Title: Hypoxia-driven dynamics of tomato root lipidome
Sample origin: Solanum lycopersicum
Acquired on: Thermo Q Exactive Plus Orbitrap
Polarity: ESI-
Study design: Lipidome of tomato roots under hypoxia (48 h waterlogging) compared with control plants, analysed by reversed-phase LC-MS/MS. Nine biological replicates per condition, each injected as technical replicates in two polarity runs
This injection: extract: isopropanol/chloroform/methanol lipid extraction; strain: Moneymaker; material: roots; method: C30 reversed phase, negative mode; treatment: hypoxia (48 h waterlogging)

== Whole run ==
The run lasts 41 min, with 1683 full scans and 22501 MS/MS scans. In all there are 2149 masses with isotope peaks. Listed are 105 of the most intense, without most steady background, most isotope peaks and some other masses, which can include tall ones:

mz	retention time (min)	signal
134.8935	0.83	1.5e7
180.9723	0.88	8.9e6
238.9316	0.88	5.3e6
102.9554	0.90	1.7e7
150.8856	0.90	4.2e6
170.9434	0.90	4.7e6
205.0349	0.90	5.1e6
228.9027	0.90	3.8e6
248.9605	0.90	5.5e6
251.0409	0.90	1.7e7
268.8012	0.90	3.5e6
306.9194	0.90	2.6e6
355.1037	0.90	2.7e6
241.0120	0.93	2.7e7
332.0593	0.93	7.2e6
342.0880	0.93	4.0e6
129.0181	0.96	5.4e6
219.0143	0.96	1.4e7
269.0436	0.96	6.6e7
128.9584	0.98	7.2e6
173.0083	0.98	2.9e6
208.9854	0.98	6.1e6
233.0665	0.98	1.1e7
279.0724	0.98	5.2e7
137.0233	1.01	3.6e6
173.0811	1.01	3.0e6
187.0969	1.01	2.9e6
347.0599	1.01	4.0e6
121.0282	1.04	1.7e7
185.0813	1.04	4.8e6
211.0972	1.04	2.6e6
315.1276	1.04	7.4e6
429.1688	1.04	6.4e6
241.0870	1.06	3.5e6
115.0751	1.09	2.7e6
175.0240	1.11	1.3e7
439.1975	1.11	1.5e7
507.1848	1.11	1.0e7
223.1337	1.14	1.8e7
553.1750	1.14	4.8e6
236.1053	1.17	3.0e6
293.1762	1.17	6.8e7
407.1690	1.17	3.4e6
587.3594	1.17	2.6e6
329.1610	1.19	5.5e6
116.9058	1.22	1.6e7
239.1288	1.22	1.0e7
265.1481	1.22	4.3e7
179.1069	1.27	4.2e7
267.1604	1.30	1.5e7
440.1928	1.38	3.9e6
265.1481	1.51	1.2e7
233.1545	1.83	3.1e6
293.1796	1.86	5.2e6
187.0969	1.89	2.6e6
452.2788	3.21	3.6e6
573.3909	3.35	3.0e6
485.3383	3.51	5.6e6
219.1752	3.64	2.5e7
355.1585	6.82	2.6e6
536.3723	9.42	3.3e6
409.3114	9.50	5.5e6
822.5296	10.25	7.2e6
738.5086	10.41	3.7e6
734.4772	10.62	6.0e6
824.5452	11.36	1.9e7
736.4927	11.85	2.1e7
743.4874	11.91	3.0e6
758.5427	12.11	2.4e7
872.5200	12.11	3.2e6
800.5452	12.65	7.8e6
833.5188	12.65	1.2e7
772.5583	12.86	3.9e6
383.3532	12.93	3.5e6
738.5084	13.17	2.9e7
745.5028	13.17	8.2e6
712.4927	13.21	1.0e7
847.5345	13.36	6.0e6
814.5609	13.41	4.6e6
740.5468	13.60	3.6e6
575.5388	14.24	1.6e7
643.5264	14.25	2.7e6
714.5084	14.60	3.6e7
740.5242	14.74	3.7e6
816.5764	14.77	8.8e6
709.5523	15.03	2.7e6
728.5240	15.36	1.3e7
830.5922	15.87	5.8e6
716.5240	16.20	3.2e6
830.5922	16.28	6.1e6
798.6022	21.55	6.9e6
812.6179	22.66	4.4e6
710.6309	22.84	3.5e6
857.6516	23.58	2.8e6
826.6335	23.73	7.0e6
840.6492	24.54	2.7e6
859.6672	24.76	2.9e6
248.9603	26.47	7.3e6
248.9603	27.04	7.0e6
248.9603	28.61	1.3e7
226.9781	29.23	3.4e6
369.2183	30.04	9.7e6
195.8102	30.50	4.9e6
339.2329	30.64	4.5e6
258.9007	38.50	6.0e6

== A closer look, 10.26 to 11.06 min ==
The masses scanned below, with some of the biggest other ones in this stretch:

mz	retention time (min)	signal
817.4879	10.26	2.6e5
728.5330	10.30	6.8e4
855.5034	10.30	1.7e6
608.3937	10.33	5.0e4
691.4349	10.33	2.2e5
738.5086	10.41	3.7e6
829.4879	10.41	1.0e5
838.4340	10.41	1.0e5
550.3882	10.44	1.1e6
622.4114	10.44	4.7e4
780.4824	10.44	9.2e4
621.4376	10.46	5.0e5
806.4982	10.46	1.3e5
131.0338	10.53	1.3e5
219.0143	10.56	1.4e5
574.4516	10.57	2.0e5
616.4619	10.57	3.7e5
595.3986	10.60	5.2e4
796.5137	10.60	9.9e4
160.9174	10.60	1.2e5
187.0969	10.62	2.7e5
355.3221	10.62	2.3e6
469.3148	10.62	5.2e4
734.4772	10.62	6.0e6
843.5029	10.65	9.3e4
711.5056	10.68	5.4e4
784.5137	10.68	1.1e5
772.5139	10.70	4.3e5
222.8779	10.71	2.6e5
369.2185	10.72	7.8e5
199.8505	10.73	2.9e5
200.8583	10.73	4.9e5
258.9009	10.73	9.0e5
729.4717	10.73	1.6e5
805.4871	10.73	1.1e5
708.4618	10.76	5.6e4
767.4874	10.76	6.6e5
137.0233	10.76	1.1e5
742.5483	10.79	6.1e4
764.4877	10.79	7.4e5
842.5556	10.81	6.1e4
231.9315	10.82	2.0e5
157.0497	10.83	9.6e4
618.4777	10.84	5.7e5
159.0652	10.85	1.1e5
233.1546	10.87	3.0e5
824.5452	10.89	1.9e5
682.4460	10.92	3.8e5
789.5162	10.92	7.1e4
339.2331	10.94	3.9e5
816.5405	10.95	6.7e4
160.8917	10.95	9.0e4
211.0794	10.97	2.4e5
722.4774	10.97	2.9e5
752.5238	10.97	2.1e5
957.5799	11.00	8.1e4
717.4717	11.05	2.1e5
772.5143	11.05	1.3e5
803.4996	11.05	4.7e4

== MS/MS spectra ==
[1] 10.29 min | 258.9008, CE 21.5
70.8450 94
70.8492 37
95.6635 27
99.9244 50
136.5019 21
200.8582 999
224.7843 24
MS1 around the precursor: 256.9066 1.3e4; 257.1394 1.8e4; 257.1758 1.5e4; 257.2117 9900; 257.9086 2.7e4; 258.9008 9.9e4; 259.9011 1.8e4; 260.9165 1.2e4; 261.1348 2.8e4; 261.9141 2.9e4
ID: Likely inorganic or metal-containing ion. A better scan would help confirm this. (p = 0.78)

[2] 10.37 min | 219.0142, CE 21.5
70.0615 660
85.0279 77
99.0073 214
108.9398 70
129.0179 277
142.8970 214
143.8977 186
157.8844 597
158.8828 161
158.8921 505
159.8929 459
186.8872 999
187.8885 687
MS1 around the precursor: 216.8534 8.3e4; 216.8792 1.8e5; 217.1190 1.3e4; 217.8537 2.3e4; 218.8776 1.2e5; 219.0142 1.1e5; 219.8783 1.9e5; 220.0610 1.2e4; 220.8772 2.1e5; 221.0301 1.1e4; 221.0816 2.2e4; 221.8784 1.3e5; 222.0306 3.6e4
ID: Likely inorganic or metal-containing ion. (p = 0.80) The spectrum may be mixed.

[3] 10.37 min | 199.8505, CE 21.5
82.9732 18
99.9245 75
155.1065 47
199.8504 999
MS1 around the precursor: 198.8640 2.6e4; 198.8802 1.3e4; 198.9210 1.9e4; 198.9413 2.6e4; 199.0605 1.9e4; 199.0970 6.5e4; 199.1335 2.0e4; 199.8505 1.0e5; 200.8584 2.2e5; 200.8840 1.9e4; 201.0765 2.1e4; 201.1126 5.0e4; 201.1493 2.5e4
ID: Likely inorganic or metal-containing ion. A better scan would help confirm this. (p = 0.78)

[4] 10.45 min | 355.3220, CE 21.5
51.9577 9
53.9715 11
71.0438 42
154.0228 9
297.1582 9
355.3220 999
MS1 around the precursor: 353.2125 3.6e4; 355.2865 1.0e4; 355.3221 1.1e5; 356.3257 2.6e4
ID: Best ion formula, uncertain: C22H43O3-.

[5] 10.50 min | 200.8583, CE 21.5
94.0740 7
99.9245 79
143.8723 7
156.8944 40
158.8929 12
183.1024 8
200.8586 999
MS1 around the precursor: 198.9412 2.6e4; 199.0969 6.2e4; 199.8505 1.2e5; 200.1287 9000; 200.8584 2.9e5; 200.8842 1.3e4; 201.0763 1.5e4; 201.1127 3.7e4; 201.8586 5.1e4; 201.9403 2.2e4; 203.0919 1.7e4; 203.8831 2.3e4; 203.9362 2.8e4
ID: Likely inorganic or metal-containing ion. (p = 0.80)

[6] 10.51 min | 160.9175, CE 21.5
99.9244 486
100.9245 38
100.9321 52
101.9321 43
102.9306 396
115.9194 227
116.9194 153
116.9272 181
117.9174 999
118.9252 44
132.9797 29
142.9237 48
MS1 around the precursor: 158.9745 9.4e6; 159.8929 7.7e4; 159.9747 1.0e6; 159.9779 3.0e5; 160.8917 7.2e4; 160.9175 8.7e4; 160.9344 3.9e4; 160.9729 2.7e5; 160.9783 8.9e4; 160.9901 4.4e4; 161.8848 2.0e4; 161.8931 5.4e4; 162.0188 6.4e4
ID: Likely inorganic or metal-containing ion. (p = 0.80) The spectrum may be mixed.

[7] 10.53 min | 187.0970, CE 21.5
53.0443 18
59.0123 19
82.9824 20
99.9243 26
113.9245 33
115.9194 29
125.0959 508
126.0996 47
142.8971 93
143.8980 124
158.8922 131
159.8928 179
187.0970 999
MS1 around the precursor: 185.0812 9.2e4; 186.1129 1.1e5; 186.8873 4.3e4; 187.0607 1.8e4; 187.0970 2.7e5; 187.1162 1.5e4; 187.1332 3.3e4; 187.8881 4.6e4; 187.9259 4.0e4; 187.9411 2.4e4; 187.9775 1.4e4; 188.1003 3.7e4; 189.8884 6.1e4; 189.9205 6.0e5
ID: Best ion formula, uncertain: C9H15O4-. The call may need more than this one scan.

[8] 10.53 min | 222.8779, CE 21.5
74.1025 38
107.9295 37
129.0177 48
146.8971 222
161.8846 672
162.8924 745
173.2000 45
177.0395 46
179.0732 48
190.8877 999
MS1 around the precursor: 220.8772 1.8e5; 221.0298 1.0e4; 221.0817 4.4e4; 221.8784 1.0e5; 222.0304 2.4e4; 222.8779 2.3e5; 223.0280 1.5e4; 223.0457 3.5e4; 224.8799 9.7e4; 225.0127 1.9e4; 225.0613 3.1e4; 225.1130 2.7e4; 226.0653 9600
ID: Likely inorganic or metal-containing ion. (p = 0.80)

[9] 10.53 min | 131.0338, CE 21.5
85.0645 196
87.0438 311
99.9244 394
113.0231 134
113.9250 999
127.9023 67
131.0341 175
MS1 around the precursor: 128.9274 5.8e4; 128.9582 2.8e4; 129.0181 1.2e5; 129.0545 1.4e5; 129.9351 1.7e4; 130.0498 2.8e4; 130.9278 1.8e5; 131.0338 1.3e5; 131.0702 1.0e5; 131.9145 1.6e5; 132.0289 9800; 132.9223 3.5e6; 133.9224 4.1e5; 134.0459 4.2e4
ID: Precursor loses CO2 to 87.0438. No formula scored well. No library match. The spectrum may be mixed.

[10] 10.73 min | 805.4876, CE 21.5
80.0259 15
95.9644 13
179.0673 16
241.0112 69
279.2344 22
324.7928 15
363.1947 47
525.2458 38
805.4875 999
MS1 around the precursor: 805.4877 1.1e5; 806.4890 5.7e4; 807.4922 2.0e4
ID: Composition C41H74O13P-; not identified further. (p = 0.99). Likely class: Glycerophospholipids.
Fragment ions: 80.0259 = C5H4O-•; 241.0112 = C6H10O8P-; 363.1947 = C17H32O6P-; 525.2458 = C23H42O11P-; 805.4875 = C41H74O13P- precursor

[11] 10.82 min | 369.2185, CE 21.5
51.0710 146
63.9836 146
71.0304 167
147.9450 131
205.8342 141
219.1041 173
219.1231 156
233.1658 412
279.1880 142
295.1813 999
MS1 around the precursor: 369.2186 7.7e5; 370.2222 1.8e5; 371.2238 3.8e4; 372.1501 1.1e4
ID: Best ion formula, uncertain: C22H29N2O3-. (p = 0.56).
Fragment ions: 233.1658 = C14H21N2O-; 295.1813 = C19H23N2O- loss of C3H6O2

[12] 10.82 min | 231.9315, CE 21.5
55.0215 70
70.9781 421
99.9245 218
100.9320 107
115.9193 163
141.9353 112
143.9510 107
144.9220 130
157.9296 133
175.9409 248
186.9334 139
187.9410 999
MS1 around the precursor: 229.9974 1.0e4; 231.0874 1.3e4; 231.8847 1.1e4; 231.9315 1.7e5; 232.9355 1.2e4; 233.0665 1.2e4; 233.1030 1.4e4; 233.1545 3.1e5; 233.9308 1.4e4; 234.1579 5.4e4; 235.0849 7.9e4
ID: Likely inorganic or metal-containing ion. (p = 0.80)

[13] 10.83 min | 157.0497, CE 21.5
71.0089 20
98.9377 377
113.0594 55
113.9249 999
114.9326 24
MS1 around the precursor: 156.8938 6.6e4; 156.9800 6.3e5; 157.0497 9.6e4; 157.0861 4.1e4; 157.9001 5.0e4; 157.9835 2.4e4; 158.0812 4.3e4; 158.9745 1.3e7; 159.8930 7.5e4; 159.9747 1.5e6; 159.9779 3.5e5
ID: Likely inorganic or metal-containing ion. (p = 0.80) The spectrum may be mixed.

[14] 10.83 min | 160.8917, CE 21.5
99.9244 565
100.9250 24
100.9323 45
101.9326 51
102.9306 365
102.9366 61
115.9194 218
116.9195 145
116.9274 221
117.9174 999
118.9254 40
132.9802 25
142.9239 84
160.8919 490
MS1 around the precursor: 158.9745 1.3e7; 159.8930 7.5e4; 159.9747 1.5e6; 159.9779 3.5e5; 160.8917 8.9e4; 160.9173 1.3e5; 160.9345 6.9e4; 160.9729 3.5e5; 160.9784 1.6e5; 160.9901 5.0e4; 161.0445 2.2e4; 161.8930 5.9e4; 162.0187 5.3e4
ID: Likely inorganic or metal-containing ion. (p = 0.80) The spectrum may be mixed.

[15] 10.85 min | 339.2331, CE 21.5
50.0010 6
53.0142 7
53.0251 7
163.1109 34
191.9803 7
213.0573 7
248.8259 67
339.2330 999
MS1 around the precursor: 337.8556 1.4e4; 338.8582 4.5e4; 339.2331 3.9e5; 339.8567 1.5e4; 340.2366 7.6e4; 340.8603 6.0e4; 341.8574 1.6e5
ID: Composition C23H31O2-; not identified further. A better scan would help confirm this.

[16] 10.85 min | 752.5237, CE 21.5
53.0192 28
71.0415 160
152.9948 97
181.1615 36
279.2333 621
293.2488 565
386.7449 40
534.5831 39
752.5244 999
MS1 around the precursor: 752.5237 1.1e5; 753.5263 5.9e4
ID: Best ion formula, uncertain: C42H75NO8P-.
Fragment ions: 279.2333 = C18H31O2-; 293.2488 = C19H33O2-; 752.5244 = C42H75NO8P- precursor

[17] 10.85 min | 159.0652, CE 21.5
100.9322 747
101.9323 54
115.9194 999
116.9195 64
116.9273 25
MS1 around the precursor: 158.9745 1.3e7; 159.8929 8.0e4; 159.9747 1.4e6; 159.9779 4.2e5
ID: Likely inorganic or metal-containing ion. (p = 0.80) The spectrum may be mixed.

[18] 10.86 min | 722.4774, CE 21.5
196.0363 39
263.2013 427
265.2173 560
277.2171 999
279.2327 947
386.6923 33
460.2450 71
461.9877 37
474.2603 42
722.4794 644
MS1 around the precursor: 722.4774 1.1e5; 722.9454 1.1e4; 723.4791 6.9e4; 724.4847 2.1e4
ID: Ion C40H69NO8P-, likely [M-H]- of C40H70NO8P; structure open. (p = 0.99). Likely class: Glycerophospholipids.
Fragment ions: 263.2013 = C17H27O2-; 265.2173 = C17H29O2-; 277.2171 = C18H29O2-; 279.2327 = C18H31O2-; 722.4794 = C40H69NO8P- precursor

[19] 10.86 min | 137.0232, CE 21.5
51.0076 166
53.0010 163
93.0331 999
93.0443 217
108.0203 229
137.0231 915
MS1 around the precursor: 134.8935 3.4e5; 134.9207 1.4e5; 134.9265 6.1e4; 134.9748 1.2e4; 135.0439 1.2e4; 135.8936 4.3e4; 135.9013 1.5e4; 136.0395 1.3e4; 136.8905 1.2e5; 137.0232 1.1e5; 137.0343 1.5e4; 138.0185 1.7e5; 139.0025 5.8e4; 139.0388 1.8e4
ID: Precursor loses CO2 to 93.0331. No formula scored well. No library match. The spectrum may be mixed.

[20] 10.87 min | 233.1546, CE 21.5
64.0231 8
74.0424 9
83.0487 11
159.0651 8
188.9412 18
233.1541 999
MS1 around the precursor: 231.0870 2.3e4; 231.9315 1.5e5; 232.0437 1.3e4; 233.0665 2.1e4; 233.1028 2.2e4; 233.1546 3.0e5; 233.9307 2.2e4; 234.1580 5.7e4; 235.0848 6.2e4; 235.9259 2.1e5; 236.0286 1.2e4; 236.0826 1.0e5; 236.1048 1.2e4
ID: Best ion formula, uncertain: C15H21O2-. Another ion of the same compound would help confirm this.

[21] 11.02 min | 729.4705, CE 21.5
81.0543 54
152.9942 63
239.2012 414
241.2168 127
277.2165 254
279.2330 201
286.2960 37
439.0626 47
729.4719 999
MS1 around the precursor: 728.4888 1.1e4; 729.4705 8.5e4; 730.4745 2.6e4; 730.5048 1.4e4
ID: Ion C39H70O10P-, likely [M-H]- of C39H71O10P; structure open. (p = 0.98). Likely class: Glycerophospholipids.
Fragment ions: 239.2012 = C15H27O2-; 241.2168 = C15H29O2-; 277.2165 = C18H29O2-; 279.2330 = C18H31O2-; 729.4719 = C39H70O10P- precursor

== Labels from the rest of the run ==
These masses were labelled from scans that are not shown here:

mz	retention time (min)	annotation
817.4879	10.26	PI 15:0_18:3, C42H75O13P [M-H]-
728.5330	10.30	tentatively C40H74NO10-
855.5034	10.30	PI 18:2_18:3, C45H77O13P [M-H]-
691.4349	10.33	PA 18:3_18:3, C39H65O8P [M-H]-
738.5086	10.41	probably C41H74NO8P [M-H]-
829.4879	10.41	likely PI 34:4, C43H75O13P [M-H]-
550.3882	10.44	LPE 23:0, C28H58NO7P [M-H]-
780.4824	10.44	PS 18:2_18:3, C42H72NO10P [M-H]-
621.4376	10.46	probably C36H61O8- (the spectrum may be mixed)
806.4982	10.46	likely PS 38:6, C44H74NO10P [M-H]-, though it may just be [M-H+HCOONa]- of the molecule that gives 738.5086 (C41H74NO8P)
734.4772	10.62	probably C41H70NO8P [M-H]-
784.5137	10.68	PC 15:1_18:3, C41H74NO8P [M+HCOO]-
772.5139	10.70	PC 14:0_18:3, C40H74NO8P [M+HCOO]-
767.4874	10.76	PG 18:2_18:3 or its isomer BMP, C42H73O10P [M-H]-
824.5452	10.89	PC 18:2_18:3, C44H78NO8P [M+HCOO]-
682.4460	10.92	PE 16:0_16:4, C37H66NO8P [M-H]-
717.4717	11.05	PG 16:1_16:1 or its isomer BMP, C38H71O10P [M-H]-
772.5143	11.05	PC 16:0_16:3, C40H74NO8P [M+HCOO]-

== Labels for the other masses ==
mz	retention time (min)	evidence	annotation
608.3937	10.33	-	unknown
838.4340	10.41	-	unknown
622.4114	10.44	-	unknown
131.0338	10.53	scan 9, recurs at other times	unknown (perhaps background, or a peak's tail)
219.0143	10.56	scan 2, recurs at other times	probably an inorganic or metal-containing ion (perhaps background, or a peak's tail)
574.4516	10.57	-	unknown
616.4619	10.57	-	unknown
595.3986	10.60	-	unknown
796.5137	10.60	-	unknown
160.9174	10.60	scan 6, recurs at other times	probably an inorganic or metal-containing ion (perhaps background, or a peak's tail)
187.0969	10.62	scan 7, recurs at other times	tentatively C9H15O4- (perhaps background, or a peak's tail)
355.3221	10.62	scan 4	tentatively C22H43O3-
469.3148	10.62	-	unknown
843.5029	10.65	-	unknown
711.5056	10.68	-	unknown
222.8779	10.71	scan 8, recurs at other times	probably an inorganic or metal-containing ion (perhaps background, or a peak's tail)
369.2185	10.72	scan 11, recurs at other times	tentatively C22H29N2O3- (perhaps background, or a peak's tail)
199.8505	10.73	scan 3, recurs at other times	probably an inorganic or metal-containing ion (perhaps background, or a peak's tail)
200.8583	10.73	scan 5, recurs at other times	probably an inorganic or metal-containing ion (perhaps background, or a peak's tail)
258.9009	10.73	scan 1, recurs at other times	probably an inorganic or metal-containing ion (perhaps background, or a peak's tail)
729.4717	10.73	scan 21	probably C39H71O10P [M-H]-
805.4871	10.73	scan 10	C41H74O13P-
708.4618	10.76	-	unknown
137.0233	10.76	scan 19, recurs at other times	unknown (perhaps background, or a peak's tail)
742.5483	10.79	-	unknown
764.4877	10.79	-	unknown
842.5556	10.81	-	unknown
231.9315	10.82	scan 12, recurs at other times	probably an inorganic or metal-containing ion (perhaps background, or a peak's tail)
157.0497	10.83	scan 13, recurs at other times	probably an inorganic or metal-containing ion (perhaps background, or a peak's tail)
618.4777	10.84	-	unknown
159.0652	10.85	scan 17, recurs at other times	probably an inorganic or metal-containing ion (perhaps background, or a peak's tail)
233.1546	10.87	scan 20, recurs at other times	tentatively C15H21O2- (perhaps background, or a peak's tail)
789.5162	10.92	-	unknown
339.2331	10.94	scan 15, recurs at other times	probably C23H31O2- (perhaps background, or a peak's tail)
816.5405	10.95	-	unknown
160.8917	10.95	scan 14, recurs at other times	probably an inorganic or metal-containing ion (perhaps background, or a peak's tail)
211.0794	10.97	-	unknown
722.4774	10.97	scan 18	probably C40H70NO8P [M-H]-
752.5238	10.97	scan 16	tentatively C42H75NO8P-
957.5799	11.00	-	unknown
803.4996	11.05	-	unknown